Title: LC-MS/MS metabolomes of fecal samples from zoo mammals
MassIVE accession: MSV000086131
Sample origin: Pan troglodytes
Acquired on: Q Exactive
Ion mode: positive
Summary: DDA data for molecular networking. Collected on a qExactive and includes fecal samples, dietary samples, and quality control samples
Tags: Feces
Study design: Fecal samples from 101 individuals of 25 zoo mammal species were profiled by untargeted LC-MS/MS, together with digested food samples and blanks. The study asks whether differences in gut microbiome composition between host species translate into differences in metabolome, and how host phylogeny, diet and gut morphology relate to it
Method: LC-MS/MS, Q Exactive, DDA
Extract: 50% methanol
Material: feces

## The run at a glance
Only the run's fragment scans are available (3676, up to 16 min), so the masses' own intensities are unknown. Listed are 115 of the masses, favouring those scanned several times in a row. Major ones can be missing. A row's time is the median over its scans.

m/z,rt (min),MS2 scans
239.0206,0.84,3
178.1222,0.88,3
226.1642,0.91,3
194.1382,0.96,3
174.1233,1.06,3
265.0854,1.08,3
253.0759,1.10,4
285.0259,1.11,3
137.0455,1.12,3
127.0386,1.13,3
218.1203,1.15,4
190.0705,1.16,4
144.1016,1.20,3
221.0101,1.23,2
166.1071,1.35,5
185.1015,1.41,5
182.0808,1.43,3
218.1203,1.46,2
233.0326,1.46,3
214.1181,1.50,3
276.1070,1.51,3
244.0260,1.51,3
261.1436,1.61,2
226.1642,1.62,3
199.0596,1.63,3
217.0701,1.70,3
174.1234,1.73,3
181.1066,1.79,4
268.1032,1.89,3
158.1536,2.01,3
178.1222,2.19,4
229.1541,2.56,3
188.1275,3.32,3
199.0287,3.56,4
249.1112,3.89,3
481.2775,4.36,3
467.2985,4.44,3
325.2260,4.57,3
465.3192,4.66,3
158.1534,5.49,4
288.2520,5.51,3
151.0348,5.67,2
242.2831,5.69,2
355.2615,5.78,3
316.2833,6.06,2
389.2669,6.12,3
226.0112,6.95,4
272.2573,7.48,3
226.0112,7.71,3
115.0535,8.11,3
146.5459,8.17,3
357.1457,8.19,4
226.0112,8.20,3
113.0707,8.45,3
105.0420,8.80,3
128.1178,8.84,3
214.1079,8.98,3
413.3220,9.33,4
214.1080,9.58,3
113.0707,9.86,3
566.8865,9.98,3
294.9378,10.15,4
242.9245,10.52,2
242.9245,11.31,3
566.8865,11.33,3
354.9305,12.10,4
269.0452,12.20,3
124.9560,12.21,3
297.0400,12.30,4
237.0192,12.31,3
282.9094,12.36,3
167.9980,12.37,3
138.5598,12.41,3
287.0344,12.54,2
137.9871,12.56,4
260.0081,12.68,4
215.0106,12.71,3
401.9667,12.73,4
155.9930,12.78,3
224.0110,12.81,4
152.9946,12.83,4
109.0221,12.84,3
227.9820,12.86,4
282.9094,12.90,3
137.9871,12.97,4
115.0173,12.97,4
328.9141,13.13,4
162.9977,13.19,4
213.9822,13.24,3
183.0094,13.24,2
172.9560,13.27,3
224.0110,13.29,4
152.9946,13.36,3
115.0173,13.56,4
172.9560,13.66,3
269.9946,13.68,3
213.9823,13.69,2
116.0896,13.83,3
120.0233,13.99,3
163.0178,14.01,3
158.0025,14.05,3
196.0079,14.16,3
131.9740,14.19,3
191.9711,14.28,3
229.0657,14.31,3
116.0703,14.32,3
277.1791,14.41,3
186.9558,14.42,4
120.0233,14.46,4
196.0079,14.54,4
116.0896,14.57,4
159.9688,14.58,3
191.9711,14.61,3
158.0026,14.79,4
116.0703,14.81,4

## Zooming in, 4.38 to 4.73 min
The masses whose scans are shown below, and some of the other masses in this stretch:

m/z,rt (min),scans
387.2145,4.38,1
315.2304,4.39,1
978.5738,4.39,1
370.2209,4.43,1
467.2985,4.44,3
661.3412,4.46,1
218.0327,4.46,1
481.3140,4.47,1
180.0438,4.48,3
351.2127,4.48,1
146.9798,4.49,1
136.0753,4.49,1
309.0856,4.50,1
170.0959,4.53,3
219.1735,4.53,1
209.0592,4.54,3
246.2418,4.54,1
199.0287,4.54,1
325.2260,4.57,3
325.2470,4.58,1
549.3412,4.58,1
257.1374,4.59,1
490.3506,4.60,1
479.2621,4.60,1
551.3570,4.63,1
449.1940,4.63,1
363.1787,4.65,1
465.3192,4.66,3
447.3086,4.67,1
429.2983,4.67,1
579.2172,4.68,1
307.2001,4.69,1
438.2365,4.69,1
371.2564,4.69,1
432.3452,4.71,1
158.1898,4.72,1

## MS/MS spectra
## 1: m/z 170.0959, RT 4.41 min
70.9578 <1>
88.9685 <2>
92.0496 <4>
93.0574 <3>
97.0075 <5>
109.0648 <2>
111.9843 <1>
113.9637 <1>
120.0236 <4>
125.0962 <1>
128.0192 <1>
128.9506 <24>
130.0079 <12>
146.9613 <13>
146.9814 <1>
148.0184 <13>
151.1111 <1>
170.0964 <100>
Tentative composition C12H12N+.

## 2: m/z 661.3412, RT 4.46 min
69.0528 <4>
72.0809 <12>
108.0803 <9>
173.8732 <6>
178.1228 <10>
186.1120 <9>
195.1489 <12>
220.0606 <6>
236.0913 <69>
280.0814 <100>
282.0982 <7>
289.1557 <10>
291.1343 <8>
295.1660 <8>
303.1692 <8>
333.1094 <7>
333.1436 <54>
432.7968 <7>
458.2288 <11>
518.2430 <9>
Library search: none. Formula: undetermined. Small ions: 108.0803 C7H10N+, 72.0809 C4H10N+.

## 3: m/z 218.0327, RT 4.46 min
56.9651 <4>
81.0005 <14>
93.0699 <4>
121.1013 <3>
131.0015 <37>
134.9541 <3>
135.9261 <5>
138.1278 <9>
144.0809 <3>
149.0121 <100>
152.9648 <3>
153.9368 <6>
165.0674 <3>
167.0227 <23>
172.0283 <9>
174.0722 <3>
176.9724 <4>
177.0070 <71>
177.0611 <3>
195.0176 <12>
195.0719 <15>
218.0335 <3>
Likely metal adduct ion. Confidence 0.84.

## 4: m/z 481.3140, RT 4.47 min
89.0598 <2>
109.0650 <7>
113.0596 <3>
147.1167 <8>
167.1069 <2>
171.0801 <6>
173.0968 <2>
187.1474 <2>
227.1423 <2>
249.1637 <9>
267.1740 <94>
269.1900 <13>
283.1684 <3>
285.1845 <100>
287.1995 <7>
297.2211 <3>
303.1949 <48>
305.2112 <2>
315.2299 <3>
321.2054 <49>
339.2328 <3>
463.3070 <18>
C27H45O7+; most likely C27H44O7 as [M+H]+. No structure assigned. Much of the strong signal is not assigned to this ion.

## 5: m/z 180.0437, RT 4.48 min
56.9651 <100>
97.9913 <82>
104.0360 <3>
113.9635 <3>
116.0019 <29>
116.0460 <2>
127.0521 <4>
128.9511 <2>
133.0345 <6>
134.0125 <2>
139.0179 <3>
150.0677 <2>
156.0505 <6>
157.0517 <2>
Probably not a sample metabolite as such: calcium adduct ion, CaC6H10N3O+. Confidence 0.94.

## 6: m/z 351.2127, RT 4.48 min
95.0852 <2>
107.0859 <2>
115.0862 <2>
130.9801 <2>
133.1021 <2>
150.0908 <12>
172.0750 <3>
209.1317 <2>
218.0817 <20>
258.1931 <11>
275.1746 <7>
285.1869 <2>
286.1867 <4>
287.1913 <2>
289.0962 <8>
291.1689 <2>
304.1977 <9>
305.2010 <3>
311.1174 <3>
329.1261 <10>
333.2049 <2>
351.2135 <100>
Tentative composition C18H32NaO5+. A better scan would help confirm this.

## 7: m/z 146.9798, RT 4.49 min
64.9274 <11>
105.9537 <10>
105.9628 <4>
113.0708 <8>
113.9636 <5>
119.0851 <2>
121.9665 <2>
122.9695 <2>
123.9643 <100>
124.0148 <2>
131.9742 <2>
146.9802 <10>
Likely inorganic or metal-containing ion. Confidence 0.80.

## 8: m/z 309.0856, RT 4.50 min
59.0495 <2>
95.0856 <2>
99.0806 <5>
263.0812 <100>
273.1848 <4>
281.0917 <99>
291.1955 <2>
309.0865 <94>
[M+H]+ of C17H12N2O4, probably Flazin, O=C(O)c1cc2c([nH]c3ccccc32)c(-c2ccc(CO)o2)n1. Confidence 0.74.
Peak assignments: m/z 309.0865 C17H13N2O4+ (precursor); m/z 281.0917 C16H13N2O3+ loss of CO; m/z 263.0812 C16H11N2O2+ loss of CH2O2
Ranked candidates for C17H12N2O4 [M+H]+: 74% Flazin, O=C(O)c1cc2c([nH]c3ccccc32)c(-c2ccc(CO)o2)n1; 26% something else

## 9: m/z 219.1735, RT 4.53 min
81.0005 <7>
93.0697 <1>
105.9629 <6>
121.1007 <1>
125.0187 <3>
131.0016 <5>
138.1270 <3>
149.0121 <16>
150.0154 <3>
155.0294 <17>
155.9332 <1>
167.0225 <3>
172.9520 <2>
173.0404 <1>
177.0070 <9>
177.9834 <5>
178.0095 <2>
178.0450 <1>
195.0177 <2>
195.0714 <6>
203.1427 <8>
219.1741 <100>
Tentative composition C15H23O+. Another ion of the same compound would help confirm this.

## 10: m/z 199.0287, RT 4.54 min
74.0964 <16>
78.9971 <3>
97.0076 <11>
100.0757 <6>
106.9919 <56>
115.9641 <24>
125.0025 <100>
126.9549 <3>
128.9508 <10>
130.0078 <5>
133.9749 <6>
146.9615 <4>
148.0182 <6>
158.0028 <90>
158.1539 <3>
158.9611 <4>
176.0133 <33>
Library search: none. Formula: undetermined.

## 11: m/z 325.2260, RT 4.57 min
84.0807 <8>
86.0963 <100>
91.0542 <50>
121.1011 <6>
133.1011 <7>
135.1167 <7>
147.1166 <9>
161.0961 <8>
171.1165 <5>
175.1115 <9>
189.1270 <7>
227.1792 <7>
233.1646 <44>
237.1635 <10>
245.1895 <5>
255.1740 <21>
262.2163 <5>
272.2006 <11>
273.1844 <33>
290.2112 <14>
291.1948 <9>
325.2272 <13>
[M]+ of C21H29N2O, probably Denatonium, CC[N+](CC)(CC(=O)Nc1c(C)cccc1C)Cc1ccccc1. Confidence 0.83.
Peak assignments: m/z 325.2272 C21H29N2O+ (precursor); m/z 272.2006 C18H26NO+ loss of C3H3N; m/z 255.1740 C18H23O+ loss of C3H6N2; m/z 245.1895 C17H25O+ loss of C4H4N2; m/z 237.1635 C18H21+ loss of C3H8N2O; m/z 233.1646 C14H21N2O+ loss of C7H8; m/z 227.1792 C17H23+ loss of C4H6N2O; m/z 189.1270 C13H17O+; m/z 175.1115 C12H15O+; m/z 171.1165 C13H15+; m/z 161.0961 C11H13O+; m/z 147.1166 C11H15+; m/z 135.1167 C10H15+; m/z 133.1011 C10H13+; m/z 121.1011 C9H13+; m/z 91.0542 C7H7+ benzyl/tropylium; m/z 86.0963 C5H12N+; m/z 84.0807 C5H10N+
Ranked candidates for C21H29N2O [M]+: 83% Denatonium, CC[N+](CC)(CC(=O)Nc1c(C)cccc1C)Cc1ccccc1; 17% something else

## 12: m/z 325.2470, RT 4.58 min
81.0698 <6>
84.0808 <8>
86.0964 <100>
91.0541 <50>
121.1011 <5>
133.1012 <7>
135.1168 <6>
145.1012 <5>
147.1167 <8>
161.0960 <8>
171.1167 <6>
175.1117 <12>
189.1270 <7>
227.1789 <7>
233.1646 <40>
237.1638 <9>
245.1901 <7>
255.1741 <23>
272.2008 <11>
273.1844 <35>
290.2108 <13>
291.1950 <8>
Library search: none. Formula candidates: C18H33N2O3+ 0.10. Precursor loses H2O + NH3 to 290.2108. Small ions: 147.1167 C11H15+, 135.1168 C10H15+, 133.1012 C10H13+, 121.1011 C9H13+, 91.0541 C7H7+, 86.0964 C5H12N+, 84.0808 C5H10N+, 81.0698 C6H9+. Often a marker: 91.0541 (benzyl or tropylium), 86.0964 (leucine or isoleucine immonium); isomers are possible.

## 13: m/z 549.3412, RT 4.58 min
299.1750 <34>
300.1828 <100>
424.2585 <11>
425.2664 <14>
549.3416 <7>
C32H45N4O4+; most likely C32H44N4O4 as [M+H]+. No structure assigned. A better scan would help confirm this. Confidence 0.86.
Peak assignments: m/z 549.3416 C32H45N4O4+ (precursor); m/z 425.2664 C25H35N3O3+•; m/z 424.2585 C25H34N3O3+; m/z 300.1828 C18H24N2O2+•; m/z 299.1750 C18H23N2O2+

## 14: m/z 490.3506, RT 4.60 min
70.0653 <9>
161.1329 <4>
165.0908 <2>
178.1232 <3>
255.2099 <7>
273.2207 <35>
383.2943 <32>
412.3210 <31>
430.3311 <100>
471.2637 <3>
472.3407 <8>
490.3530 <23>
Ion formula C29H48NO5+; adduct and structure open. Confidence 0.99.
Peak assignments: m/z 490.3530 C29H48NO5+ (precursor); m/z 472.3407 C29H46NO4+ loss of H2O; m/z 430.3311 C27H44NO3+ loss of C2H4O2; m/z 412.3210 C27H42NO2+ loss of C2H6O3; m/z 383.2943 C26H39O2+; m/z 273.2207 C19H29O+; m/z 255.2099 C19H27+; m/z 70.0653 C4H8N+

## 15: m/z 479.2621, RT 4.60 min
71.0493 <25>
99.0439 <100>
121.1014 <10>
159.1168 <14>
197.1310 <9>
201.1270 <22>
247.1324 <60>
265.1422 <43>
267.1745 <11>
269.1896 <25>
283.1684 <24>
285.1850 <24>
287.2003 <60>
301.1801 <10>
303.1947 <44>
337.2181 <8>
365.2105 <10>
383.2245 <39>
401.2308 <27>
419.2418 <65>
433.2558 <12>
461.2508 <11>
Ion formula C26H39O8+; adduct and structure open. Confidence 0.90.
Peak assignments: m/z 419.2418 C24H35O6+ loss of C2H4O2; m/z 401.2308 C24H33O5+ loss of C2H6O3; m/z 365.2105 C24H29O3+; m/z 303.1947 C19H27O3+; m/z 301.1801 C19H25O3+; m/z 287.2003 C19H27O2+; m/z 285.1850 C19H25O2+; m/z 283.1684 C19H23O2+; m/z 269.1896 C19H25O+; m/z 267.1745 C19H23O+; m/z 265.1422 C15H21O4+; m/z 247.1324 C15H19O3+; m/z 201.1270 C14H17O+; m/z 159.1168 C12H15+; m/z 121.1014 C9H13+; m/z 99.0439 C5H7O2+; m/z 71.0493 C4H7O+

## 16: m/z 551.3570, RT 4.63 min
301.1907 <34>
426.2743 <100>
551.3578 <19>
[M+H]+ of C32H46N4O4; best candidate, uncertain: COC1CN(C)C(=O)c2cc(NC(=O)NC3CCCCC3)ccc2OCC(C)N(CCc2ccccc2)CC1C. A better scan would help confirm this. Confidence 0.54.
Peak assignments: m/z 551.3578 C32H47N4O4+ (precursor); m/z 426.2743 C25H36N3O3+; m/z 301.1907 C18H25N2O2+
Ranked candidates for C32H46N4O4 [M+H]+: 54% COC1CN(C)C(=O)c2cc(NC(=O)NC3CCCCC3)ccc2OCC(C)N(CCc2ccccc2)CC1C; 46% something else

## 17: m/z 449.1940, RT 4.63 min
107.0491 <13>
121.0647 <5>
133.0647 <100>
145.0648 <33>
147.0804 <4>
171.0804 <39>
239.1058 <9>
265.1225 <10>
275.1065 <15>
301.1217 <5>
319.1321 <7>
C27H29O6+; most likely C27H28O6 as [M+H]+. No structure assigned. Confidence 0.90.
Peak assignments: m/z 319.1321 C21H19O3+; m/z 301.1217 C21H17O2+; m/z 275.1065 C19H15O2+; m/z 265.1225 C18H17O2+; m/z 239.1058 C16H15O2+; m/z 171.0804 C12H11O+; m/z 145.0648 C10H9O+; m/z 133.0647 C9H9O+; m/z 121.0647 C8H9O+; m/z 107.0491 C7H7O+

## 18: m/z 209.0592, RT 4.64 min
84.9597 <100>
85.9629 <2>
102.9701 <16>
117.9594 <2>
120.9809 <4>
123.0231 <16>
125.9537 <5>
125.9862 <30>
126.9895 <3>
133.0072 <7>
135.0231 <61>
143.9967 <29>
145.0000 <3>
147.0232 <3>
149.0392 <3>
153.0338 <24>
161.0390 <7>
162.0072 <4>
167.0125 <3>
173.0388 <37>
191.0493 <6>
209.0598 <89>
Probably not a sample metabolite as such: calcium adduct ion, CaC8H13N2O2+. A better scan would help confirm this. Confidence 0.80.

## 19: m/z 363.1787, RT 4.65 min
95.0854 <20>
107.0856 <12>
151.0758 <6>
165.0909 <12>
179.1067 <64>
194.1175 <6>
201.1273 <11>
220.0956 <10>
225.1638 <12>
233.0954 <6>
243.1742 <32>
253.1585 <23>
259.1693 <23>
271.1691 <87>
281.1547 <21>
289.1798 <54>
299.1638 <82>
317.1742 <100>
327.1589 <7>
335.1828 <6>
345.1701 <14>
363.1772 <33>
C20H27O6+; most likely C20H26O6 as [M+H]+. No structure assigned. Confidence 0.90.
Peak assignments: m/z 363.1772 C20H27O6+ (precursor); m/z 345.1701 C20H25O5+ loss of H2O; m/z 327.1589 C20H23O4+ loss of 2 H2O; m/z 317.1742 C19H25O4+ loss of CH2O2; m/z 299.1638 C19H23O3+ loss of CH2O2 + H2O; m/z 289.1798 C18H25O3+ loss of C2H2O3; m/z 271.1691 C18H23O2+ loss of C2H4O4; m/z 259.1693 C17H23O2+; m/z 253.1585 C18H21O+; m/z 243.1742 C17H23O+; m/z 233.0954 C17H13O+; m/z 225.1638 C17H21+; m/z 201.1273 C14H17O+; m/z 179.1067 C11H15O2+; m/z 165.0909 C10H13O2+; m/z 151.0758 C9H11O2+; m/z 107.0856 C8H11+; m/z 95.0854 C7H11+

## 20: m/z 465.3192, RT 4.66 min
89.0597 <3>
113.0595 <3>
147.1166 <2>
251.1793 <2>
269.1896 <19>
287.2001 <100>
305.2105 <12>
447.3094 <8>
Ion formula C27H45O6+; adduct and structure open. Confidence 1.00.
Peak assignments: m/z 447.3094 C27H43O5+ loss of H2O; m/z 305.2105 C19H29O3+; m/z 287.2001 C19H27O2+

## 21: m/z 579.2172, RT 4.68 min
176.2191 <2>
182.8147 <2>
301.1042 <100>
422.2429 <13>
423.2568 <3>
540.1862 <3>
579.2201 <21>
Tentative composition C30H36NaO10+. Confidence 0.71.
Peak assignments: m/z 579.2201 C30H36NaO10+ (precursor); m/z 301.1042 C15H18NaO5+

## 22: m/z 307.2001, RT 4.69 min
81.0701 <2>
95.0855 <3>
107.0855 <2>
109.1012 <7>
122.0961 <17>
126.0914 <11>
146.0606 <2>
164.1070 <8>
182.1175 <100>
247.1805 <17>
Tentative composition C17H27N2O3+. Confidence 0.51.
Peak assignments: m/z 247.1805 C15H23N2O+ loss of C2H4O2; m/z 182.1175 C10H16NO2+; m/z 164.1070 C10H14NO+; m/z 126.0914 C7H12NO+; m/z 122.0961 C8H12N+; m/z 109.1012 C8H13+

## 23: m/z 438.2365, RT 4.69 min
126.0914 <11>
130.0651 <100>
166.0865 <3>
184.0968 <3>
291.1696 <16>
C25H32N3O4+; most likely C25H31N3O4 as [M+H]+. No structure assigned. Confidence 0.75.
Peak assignments: m/z 291.1696 C16H23N2O3+; m/z 130.0651 C9H8N+; m/z 126.0914 C7H12NO+

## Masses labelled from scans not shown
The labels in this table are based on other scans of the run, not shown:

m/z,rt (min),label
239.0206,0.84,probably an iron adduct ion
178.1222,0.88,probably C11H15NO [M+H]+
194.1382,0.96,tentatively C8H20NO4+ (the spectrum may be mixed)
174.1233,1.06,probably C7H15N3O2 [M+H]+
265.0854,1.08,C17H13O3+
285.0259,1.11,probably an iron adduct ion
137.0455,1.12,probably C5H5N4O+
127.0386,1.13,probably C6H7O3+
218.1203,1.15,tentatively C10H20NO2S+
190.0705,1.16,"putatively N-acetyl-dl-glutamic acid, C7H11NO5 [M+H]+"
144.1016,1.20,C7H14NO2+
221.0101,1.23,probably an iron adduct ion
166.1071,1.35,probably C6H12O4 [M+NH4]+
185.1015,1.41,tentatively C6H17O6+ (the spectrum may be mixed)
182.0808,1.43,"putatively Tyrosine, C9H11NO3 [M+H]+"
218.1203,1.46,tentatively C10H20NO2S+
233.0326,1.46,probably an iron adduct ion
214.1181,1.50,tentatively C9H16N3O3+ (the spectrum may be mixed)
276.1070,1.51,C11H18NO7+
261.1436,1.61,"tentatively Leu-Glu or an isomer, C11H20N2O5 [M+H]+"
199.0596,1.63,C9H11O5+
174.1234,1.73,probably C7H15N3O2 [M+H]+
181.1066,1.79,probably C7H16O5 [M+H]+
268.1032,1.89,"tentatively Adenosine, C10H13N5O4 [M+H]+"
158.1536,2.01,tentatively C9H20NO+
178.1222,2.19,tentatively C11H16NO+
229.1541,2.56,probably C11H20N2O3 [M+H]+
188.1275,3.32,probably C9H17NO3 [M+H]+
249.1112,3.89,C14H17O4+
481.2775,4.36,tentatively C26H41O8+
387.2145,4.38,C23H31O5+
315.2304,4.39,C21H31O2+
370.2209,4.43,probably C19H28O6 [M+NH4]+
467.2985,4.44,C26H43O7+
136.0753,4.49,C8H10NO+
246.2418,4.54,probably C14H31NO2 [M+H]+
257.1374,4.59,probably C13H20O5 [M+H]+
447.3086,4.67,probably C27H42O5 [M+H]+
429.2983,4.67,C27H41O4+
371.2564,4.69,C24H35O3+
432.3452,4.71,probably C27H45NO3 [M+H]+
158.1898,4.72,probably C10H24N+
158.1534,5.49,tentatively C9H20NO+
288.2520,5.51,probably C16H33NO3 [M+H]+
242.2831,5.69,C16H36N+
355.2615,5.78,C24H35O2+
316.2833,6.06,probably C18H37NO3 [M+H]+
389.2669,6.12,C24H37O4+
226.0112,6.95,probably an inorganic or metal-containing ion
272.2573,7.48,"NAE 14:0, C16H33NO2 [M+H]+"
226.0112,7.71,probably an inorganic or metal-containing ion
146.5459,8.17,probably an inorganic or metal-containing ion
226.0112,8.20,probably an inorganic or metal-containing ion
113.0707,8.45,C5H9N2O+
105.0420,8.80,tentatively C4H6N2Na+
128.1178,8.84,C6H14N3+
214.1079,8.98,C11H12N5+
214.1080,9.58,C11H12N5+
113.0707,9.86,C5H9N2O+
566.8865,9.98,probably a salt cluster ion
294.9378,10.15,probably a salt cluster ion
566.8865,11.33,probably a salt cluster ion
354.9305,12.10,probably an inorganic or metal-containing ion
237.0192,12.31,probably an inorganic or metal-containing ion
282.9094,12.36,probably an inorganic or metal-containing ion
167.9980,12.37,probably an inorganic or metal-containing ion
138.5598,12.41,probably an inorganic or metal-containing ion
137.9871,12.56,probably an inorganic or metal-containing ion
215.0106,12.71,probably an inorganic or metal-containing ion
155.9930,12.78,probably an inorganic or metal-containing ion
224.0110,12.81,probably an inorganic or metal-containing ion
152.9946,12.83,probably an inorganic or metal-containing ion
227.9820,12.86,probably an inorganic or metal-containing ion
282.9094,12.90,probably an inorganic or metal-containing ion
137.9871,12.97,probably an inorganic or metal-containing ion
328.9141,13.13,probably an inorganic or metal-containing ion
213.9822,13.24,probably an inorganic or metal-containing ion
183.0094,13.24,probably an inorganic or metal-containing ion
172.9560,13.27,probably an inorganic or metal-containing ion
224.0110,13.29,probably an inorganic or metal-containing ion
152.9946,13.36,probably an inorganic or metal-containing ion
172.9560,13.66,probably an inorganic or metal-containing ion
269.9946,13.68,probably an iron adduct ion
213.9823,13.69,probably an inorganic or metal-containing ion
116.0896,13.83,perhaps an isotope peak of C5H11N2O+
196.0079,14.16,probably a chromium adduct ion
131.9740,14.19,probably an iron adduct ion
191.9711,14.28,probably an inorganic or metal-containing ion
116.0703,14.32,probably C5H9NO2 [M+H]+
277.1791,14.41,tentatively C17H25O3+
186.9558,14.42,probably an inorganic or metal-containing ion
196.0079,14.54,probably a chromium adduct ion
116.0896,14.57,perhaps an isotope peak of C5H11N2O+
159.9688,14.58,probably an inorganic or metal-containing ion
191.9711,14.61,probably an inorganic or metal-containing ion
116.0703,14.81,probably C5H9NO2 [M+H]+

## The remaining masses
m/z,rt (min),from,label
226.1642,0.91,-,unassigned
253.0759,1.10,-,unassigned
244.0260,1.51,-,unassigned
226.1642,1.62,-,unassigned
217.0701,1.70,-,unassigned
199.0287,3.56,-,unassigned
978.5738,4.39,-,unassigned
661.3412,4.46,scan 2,unassigned
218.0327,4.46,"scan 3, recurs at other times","probably a metal adduct ion (perhaps background, or a peak's tail)"
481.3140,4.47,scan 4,probably C27H44O7 [M+H]+ (the spectrum may be mixed)
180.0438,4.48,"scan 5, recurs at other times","probably a calcium adduct ion (perhaps background, or a peak's tail)"
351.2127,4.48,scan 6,tentatively C18H32NaO5+
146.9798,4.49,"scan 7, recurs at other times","probably an inorganic or metal-containing ion (perhaps background, or a peak's tail)"
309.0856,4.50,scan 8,"likely Flazin, C17H12N2O4 [M+H]+"
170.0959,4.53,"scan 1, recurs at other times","tentatively C12H12N+ (perhaps background, or a peak's tail)"
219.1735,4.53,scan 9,tentatively C15H23O+
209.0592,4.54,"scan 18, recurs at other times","probably a calcium adduct ion (perhaps background, or a peak's tail)"
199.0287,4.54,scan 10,unassigned
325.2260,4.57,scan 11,"likely Denatonium, C21H29N2O [M]+, usually a lab contaminant"
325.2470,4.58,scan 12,unassigned
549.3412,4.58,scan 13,probably C32H44N4O4 [M+H]+
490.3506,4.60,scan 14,C29H48NO5+
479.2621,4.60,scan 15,C26H39O8+
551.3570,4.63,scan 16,"tentatively COC1CN(C)C(=O)c2cc(NC(=O)NC3CCCCC3)ccc2OCC(C)N(CCc2ccccc2)CC1C, C32H46N4O4 [M+H]+"
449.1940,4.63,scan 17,probably C27H28O6 [M+H]+
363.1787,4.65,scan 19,probably C20H26O6 [M+H]+
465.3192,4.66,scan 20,C27H45O6+
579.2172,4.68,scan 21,tentatively C30H36NaO10+
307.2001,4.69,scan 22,tentatively C17H27N2O3+
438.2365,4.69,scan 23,probably C25H31N3O4 [M+H]+
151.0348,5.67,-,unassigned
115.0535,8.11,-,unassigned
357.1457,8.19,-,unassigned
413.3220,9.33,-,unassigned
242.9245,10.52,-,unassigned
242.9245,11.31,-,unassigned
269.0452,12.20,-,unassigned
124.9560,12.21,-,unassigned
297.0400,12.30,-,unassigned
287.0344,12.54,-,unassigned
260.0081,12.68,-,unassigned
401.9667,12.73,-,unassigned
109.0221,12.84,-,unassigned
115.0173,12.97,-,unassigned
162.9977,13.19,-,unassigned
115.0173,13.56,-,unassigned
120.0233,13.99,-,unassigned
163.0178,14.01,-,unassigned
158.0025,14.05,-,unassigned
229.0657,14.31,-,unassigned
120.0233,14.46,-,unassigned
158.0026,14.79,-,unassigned